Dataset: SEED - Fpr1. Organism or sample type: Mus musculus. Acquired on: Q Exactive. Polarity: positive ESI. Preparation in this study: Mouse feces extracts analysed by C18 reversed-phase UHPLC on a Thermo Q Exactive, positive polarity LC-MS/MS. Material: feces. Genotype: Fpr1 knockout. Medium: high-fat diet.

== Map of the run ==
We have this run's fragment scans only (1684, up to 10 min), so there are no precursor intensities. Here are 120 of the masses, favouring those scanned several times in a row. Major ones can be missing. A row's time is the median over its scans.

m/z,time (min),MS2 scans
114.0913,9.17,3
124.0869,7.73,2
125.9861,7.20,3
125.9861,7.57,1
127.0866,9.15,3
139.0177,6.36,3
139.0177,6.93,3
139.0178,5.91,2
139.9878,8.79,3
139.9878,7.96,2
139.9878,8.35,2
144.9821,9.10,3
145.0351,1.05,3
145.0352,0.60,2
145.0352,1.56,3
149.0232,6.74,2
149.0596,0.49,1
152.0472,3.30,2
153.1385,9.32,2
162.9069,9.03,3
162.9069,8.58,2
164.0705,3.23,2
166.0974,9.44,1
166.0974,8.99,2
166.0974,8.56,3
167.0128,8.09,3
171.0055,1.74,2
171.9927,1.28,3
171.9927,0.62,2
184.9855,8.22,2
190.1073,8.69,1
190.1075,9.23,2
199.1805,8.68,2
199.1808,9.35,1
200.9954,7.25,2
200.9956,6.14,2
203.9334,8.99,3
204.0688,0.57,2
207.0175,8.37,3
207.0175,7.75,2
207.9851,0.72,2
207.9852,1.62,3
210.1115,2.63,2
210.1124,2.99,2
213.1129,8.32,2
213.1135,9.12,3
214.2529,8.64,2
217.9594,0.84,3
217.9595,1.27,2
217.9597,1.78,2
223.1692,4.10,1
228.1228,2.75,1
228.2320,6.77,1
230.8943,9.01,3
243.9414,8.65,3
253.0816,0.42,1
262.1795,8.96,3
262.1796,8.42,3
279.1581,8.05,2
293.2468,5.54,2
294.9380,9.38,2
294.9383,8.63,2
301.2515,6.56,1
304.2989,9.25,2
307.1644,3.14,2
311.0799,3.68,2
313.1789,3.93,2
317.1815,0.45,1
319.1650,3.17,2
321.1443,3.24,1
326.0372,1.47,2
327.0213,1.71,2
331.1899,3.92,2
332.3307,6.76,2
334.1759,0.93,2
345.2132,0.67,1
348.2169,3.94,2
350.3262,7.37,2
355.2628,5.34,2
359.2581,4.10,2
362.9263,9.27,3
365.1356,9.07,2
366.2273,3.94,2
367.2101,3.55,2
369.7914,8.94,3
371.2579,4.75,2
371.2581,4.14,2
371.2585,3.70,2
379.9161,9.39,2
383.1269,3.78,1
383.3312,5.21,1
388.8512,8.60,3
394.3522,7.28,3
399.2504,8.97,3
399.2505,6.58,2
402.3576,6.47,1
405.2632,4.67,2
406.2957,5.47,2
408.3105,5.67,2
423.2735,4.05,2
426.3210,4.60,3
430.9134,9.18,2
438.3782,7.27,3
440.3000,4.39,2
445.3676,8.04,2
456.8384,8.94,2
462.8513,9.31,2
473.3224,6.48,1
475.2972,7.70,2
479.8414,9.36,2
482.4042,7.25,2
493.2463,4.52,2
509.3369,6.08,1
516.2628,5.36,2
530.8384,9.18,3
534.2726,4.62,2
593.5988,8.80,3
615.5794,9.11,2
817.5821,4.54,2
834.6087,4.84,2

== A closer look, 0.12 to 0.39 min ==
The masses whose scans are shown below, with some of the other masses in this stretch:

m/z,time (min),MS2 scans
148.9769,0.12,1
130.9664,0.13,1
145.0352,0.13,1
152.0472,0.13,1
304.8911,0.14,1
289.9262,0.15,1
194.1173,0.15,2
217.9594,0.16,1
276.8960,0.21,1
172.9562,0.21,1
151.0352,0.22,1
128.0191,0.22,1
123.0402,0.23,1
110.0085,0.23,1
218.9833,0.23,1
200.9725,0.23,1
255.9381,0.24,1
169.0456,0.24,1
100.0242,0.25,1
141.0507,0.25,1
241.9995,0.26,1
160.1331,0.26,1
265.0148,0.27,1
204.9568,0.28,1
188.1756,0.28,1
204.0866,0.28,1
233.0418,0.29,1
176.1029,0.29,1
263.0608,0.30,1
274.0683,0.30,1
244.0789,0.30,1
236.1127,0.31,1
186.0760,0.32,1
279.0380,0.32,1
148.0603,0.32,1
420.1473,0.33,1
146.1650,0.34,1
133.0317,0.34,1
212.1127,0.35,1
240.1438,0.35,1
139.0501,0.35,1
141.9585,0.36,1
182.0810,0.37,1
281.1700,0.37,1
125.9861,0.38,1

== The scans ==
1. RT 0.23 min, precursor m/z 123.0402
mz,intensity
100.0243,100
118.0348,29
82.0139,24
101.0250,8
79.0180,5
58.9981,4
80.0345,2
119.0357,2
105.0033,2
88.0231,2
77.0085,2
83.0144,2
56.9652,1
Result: Likely magnesium adduct ion: MgC4H7N2O+.

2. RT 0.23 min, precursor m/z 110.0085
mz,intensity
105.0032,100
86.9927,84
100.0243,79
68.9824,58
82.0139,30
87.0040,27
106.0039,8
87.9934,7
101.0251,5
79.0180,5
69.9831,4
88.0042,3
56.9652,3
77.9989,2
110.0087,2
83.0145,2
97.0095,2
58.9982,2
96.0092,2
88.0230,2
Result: Likely magnesium adduct ion: MgC3H4NO2+.

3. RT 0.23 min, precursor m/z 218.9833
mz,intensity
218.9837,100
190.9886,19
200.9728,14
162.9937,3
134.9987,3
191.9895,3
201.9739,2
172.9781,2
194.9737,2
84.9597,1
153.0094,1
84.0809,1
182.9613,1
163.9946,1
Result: Ion formula probably C7H4N2NaO3S+. This spectrum alone may not be enough to confirm it.
Peak formulas, by exact mass: 218.9837 C7H4N2NaO3S+ precursor | 190.9886 C6H4N2NaO2S+ (loss of CO) | 162.9937 C5H4N2NaOS+ (loss of C2O2) | 134.9987 C4H4N2NaS+ (loss of C3O3)

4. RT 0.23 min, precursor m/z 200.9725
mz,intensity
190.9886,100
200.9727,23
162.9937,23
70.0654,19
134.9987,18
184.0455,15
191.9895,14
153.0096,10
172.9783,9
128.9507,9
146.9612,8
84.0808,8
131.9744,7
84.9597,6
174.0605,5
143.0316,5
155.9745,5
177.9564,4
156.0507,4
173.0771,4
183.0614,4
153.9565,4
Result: Likely iron adduct ion: FeC5H7NO4+. A better scan would help confirm this.

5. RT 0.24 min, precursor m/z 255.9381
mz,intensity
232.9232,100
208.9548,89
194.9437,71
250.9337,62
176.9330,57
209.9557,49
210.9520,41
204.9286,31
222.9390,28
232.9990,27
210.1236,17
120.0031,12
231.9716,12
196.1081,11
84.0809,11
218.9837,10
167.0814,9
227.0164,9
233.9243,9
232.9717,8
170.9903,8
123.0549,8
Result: Likely inorganic or metal-containing ion.

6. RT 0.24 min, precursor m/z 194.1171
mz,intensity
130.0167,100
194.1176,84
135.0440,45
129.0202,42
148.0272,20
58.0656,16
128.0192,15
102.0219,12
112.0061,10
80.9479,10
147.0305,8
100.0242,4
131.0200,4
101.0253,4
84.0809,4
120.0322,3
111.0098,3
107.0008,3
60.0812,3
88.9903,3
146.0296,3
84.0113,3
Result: Ion formula probably C11H16NO2+. Much of the strong signal is not assigned to this ion.

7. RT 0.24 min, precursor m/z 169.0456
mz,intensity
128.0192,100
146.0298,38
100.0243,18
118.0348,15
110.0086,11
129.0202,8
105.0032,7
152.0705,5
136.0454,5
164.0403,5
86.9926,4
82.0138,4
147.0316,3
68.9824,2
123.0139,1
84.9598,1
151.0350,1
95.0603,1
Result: Likely magnesium adduct ion: MgC5H9N2O3+. A better scan would help confirm this.

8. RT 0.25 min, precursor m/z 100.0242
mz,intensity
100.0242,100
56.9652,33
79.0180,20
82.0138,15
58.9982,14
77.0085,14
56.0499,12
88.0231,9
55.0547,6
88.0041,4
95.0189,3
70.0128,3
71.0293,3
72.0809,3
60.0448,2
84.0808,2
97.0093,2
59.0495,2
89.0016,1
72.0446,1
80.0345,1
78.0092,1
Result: Likely magnesium adduct ion: MgC2H6NO2+.

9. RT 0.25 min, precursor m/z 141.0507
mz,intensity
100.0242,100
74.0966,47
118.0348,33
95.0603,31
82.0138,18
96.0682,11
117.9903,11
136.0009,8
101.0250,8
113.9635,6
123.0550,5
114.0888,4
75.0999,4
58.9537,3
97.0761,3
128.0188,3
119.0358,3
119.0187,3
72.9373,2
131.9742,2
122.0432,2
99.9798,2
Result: Likely magnesium adduct ion: MgC4H9N2O2+.

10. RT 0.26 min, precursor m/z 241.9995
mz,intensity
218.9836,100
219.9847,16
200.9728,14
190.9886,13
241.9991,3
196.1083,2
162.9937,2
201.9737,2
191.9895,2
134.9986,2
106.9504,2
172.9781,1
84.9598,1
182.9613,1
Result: Likely inorganic or metal-containing ion.

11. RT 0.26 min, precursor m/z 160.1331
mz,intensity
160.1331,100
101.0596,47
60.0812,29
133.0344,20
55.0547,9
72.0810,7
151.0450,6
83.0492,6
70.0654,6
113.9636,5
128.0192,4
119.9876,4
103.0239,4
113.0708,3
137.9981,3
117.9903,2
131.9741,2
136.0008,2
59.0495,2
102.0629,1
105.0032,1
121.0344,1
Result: The ion is C8H18NO2+. A better scan would help confirm this.
Peak formulas, by exact mass: 160.1331 C8H18NO2+ precursor | 101.0596 C5H9O2+ (loss of C3H9N) | 83.0492 C5H7O+ | 72.0810 C4H10N+ (loss of C4H8O2) | 70.0654 C4H8N+ (loss of C4H10O2) | 60.0812 C3H10N+ (loss of C5H8O2) | 55.0547 C4H7+ (loss of C4H11NO2)

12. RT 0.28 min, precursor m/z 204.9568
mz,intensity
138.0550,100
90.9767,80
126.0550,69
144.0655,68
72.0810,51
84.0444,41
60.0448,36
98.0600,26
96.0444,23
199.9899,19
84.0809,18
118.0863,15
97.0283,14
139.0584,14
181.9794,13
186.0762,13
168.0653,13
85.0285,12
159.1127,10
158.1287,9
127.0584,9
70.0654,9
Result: Unassigned.

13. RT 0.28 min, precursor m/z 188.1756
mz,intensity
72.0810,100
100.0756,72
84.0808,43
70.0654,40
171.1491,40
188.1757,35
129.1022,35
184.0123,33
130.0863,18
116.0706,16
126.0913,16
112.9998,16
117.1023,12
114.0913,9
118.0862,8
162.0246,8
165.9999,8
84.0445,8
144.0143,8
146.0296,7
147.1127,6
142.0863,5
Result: Tentative: N1-Acetylspermidine (C9H21N3O, [M+H]+), CC(=O)NCCCNCCCCN, or a close isomer. Class: Organic acids and derivatives > Carboximidic acids and derivatives.
Peak formulas, by exact mass: 188.1757 C9H22N3O+ precursor | 171.1491 C9H19N2O+ (loss of NH3) | 129.1022 C6H13N2O+ (loss of C3H9N) | 117.1023 C5H13N2O+ (loss of C4H9N) | 114.0913 C6H12NO+ (loss of C3H10N2) | 100.0756 C5H10NO+ (loss of C4H12N2) | 84.0808 C5H10N+ (loss of C4H12N2O) | 84.0445 C4H6NO+ | 72.0810 C4H10N+ (loss of C5H12N2O) | 70.0654 C4H8N+ (loss of C5H14N2O)

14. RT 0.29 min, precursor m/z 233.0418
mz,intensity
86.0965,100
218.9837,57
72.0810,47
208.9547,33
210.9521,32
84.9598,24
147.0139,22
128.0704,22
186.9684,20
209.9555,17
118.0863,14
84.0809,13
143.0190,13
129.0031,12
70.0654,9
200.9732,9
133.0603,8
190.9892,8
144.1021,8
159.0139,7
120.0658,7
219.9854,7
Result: Small ions: 128.0704 C6H10NO2+, 84.0809 C5H10N+, 72.0810 C4H10N+, 70.0654 C4H8N+.

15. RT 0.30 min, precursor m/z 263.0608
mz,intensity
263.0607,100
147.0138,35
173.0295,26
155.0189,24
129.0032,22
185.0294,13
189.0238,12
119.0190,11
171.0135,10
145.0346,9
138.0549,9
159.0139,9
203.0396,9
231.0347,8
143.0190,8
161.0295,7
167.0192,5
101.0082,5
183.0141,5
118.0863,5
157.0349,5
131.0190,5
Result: Losses from the precursor: CH4O to 231.0347, C2H4O2 to 203.0396, C5H8O4 to 131.0190, C6H10O5 to 101.0082.

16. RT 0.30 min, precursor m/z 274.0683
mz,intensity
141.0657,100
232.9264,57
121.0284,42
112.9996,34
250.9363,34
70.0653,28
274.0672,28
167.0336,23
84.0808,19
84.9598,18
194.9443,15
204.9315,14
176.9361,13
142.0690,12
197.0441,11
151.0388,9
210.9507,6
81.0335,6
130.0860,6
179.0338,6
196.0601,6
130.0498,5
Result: The ion is C9H17KNO6+. This ion alone may not settle the call. Much of the strong signal is not assigned to this ion.

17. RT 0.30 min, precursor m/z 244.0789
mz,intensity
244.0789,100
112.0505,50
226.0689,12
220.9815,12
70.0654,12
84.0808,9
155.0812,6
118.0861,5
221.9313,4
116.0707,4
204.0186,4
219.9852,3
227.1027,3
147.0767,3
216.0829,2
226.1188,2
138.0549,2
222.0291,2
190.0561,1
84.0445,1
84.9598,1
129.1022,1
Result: The ion is C8H15NNaO6+. A better scan would help confirm this.

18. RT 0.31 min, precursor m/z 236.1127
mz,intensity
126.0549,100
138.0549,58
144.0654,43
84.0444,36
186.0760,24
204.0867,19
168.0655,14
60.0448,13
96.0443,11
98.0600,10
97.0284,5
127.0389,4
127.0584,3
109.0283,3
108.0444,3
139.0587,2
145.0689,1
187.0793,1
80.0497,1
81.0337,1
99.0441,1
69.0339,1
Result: [M+H]+ of C9H17NO6; probably Methyl 2-acetamido-2-deoxy-glucopyranoside, COC1OC(CO)C(O)C(O)C1NC(C)=O or a near isomer. Class: Organooxygen compounds.
Peak formulas, by exact mass: 204.0867 C8H14NO5+ (loss of CH4O) | 186.0760 C8H12NO4+ | 168.0655 C8H10NO3+ | 144.0654 C6H10NO3+ (loss of C3H8O3) | 138.0549 C7H8NO2+ | 126.0549 C6H8NO2+ | 98.0600 C5H8NO+ (loss of C4H10O5) | 97.0284 C5H5O2+ | 96.0443 C5H6NO+ | 84.0444 C4H6NO+ (loss of C5H12O5) | 60.0448 C2H6NO+ (loss of C7H12O5)
Structure candidates for C9H17NO6 [M+H]+, most likely first: Methyl 2-acetamido-2-deoxy-glucopyranoside, COC1OC(CO)C(O)C(O)C1NC(C)=O 30% | COC1OC(CO)C(O)C(NC(C)=O)C1O 4% | COC1OC(C(O)CO)C(O)C1NC(C)=O 3% | not listed 63%

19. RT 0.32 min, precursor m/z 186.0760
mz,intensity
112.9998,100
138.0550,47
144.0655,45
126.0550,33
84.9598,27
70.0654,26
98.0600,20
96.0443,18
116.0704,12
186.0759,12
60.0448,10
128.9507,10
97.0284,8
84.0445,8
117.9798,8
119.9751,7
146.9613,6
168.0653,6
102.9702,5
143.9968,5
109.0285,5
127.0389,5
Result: The ion is C8H12NO4+. May be an in-source fragment.
Peak formulas, by exact mass: 186.0759 C8H12NO4+ precursor | 168.0653 C8H10NO3+ (loss of H2O) | 144.0655 C6H10NO3+ (loss of C2H2O) | 138.0550 C7H8NO2+ (loss of CH4O2) | 127.0389 C6H7O3+ (loss of C2H5NO) | 126.0550 C6H8NO2+ (loss of C2H4O2) | 116.0704 C5H10NO2+ (loss of C3H2O2) | 109.0285 C6H5O2+ (loss of C2H7NO2) | 98.0600 C5H8NO+ (loss of C3H4O3) | 97.0284 C5H5O2+ (loss of C3H7NO2) | 96.0443 C5H6NO+ (loss of C3H6O3) | 84.0445 C4H6NO+ (loss of C4H6O3) | 70.0654 C4H8N+ (loss of C4H4O4) | 60.0448 C2H6NO+ (loss of C6H6O3)

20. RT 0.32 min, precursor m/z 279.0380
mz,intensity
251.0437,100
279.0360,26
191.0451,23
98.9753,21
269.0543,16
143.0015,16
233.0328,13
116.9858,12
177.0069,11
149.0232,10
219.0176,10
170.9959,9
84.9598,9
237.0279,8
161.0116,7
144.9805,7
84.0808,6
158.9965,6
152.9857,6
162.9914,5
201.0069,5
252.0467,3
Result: Likely calcium adduct ion: CaC8H15O8+.

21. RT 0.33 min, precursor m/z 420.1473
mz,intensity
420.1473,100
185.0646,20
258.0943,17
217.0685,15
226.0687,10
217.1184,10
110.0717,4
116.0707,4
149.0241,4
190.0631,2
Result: Ion formula probably C15H27NNaO11+.
Peak formulas, by exact mass: 420.1473 C15H27NNaO11+ precursor | 258.0943 C9H17NNaO6+ (loss of C6H10O5) | 226.0687 C8H13NNaO5+ (loss of C7H14O6) | 217.0685 C7H14NaO6+ | 185.0646 C5H13O7+ | 149.0241 C8H5O3+ | 116.0707 C5H10NO2+
Structure candidates for C15H27NO11 [M+Na]+, most likely first: COC1OC(CO)C(O)C(OC2OC(CO)C(O)C(O)C2NC(C)=O)C1O 10% | beta-Galp-(1->4)-GlcpNAc-OMe, COC1OC(CO)C(OC2OC(CO)C(O)C(O)C2O)C(O)C1NC(C)=O 4% | COC1OC(CO)C(O)C(OC2OC(CO)C(O)C(O)C2O)C1NC(C)=O 4% | not listed 82%

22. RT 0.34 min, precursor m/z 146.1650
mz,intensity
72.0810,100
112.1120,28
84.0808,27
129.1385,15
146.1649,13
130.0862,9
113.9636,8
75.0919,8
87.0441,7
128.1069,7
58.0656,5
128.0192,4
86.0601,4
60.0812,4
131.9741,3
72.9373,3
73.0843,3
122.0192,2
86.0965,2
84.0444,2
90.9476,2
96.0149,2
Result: [M+H]+ of C7H19N3, probably spermidine, NCCCCNCCCN. Class: Organonitrogen compounds.
Peak formulas, by exact mass: 146.1649 C7H20N3+ precursor | 129.1385 C7H17N2+ (loss of NH3) | 75.0919 C3H11N2+ (loss of C4H9N) | 72.0810 C4H10N+ (piece *CCCCN) | 58.0656 C3H8N+ (loss of C4H12N2)
Structure candidates for C7H19N3 [M+H]+, most likely first: spermidine, NCCCCNCCCN 89% | not listed 11%

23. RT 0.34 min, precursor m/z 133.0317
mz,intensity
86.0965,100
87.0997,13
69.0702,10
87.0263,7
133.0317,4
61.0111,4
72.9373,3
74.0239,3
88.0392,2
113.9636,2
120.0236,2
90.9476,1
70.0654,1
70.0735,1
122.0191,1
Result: Small ions: 69.0702 C5H9+.

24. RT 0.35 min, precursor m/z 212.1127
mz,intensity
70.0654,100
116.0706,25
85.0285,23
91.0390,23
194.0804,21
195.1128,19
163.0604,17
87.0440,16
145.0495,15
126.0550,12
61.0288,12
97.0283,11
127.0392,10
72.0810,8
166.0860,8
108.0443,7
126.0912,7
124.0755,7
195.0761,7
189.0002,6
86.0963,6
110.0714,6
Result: The ion is C7H18NO6+. Class: Organooxygen compounds.
Peak formulas, by exact mass: 163.0604 C6H11O5+ | 145.0495 C6H9O4+ | 127.0392 C6H7O3+ | 97.0283 C5H5O2+ | 91.0390 C3H7O3+ (loss of C4H11NO3) | 87.0440 C4H7O2+ | 85.0285 C4H5O2+ | 61.0288 C2H5O2+ (loss of C5H13NO4)

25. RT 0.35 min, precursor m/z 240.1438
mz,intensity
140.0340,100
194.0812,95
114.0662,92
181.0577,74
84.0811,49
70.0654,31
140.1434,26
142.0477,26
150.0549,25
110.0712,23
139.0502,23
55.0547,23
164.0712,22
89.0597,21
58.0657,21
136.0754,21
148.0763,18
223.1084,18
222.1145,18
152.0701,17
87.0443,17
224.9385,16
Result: Small ions: 139.0502 C6H7N2O2+, 114.0662 C4H8N3O+, 110.0712 C5H8N3+, 89.0597 C4H9O2+, 84.0811 C5H10N+, 70.0654 C4H8N+, 58.0657 C3H8N+, 55.0547 C4H7+. Commonly read as 110.0712 (histidine immonium), 89.0597 (polyethylene glycol unit), 84.0811 (lysine or pipecolate immonium), though other structures fit.

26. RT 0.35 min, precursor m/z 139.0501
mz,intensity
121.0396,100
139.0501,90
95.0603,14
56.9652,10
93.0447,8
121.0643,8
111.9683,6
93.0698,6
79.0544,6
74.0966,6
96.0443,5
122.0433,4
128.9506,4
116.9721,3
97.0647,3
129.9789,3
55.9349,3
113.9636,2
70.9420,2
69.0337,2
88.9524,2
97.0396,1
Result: [M+H]+ of C6H6N2O2, probably Urocanic acid, O=C(O)C=Cc1cnc[nH]1.
Peak formulas, by exact mass: 139.0501 C6H7N2O2+ precursor | 121.0396 C6H5N2O+ (loss of H2O) | 96.0443 C5H6NO+ (loss of HNCO) | 95.0603 C5H7N2+ (loss of CO2) | 93.0447 C5H5N2+ (loss of CH2O2)
Structure candidates for C6H6N2O2 [M+H]+, most likely first: Urocanic acid, O=C(O)C=Cc1cnc[nH]1 74% | 2-(1H-pyrimidin-6-ylidene)acetic acid, O=C(O)C=C1C=CN=CN1 5% | not listed 21%

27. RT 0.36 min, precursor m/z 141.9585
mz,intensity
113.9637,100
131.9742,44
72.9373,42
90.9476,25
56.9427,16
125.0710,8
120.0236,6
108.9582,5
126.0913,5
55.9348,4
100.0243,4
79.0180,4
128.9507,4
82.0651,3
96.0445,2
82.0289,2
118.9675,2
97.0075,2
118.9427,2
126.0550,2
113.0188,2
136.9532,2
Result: Likely inorganic or metal-containing ion.

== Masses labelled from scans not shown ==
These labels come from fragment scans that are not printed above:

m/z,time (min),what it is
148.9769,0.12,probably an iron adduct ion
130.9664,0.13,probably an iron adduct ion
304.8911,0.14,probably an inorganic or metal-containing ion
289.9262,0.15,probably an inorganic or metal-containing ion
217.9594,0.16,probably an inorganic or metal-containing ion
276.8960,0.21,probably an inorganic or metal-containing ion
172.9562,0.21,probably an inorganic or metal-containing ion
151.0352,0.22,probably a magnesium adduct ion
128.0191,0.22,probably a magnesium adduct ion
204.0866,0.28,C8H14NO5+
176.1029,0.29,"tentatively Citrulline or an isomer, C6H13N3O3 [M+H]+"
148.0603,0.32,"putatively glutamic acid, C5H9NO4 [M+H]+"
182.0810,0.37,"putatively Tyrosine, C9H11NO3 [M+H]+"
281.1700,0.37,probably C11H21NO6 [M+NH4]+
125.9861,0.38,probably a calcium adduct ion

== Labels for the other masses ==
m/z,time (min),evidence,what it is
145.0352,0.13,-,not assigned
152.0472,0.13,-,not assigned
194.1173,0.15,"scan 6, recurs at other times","tentatively C11H16NO2+ (the spectrum may be mixed) (perhaps background, or a peak's tail)"
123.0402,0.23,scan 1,probably a magnesium adduct ion
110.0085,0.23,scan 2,probably a magnesium adduct ion
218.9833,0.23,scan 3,tentatively C7H4N2NaO3S+
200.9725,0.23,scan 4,probably an iron adduct ion
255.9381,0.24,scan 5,probably an inorganic or metal-containing ion
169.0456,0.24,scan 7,probably a magnesium adduct ion
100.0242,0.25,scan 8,probably a magnesium adduct ion
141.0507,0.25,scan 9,probably a magnesium adduct ion
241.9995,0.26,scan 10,probably an inorganic or metal-containing ion
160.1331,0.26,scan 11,probably C8H18NO2+
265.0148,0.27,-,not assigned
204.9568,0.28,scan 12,not assigned
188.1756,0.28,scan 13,"tentatively N1-Acetylspermidine or an isomer, C9H21N3O [M+H]+"
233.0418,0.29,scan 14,not assigned
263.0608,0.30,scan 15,not assigned
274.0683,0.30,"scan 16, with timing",probably [M+K]+ of the molecule that gives 236.1127 (likely Methyl 2-acetamido-2-deoxy-glucopyranoside or an isomer)
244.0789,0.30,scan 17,probably C8H15NNaO6+
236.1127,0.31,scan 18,"likely Methyl 2-acetamido-2-deoxy-glucopyranoside or an isomer, C9H17NO6 [M+H]+"
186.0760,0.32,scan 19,C8H12NO4+
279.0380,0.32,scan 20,probably a calcium adduct ion
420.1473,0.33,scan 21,tentatively C15H27NNaO11+
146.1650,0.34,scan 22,"likely spermidine, C7H19N3 [M+H]+"
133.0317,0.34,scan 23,not assigned
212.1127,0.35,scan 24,C7H18NO6+
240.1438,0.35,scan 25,not assigned
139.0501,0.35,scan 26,"likely Urocanic acid, C6H6N2O2 [M+H]+"
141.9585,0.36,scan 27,probably an inorganic or metal-containing ion

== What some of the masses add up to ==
- At 0.31 min, 2 masses probably come from one molecule, likely Methyl 2-acetamido-2-deoxy-glucopyranoside or an isomer (C9H17NO6): 236.1127 [M+H]+ and 274.0683 [M+K]+.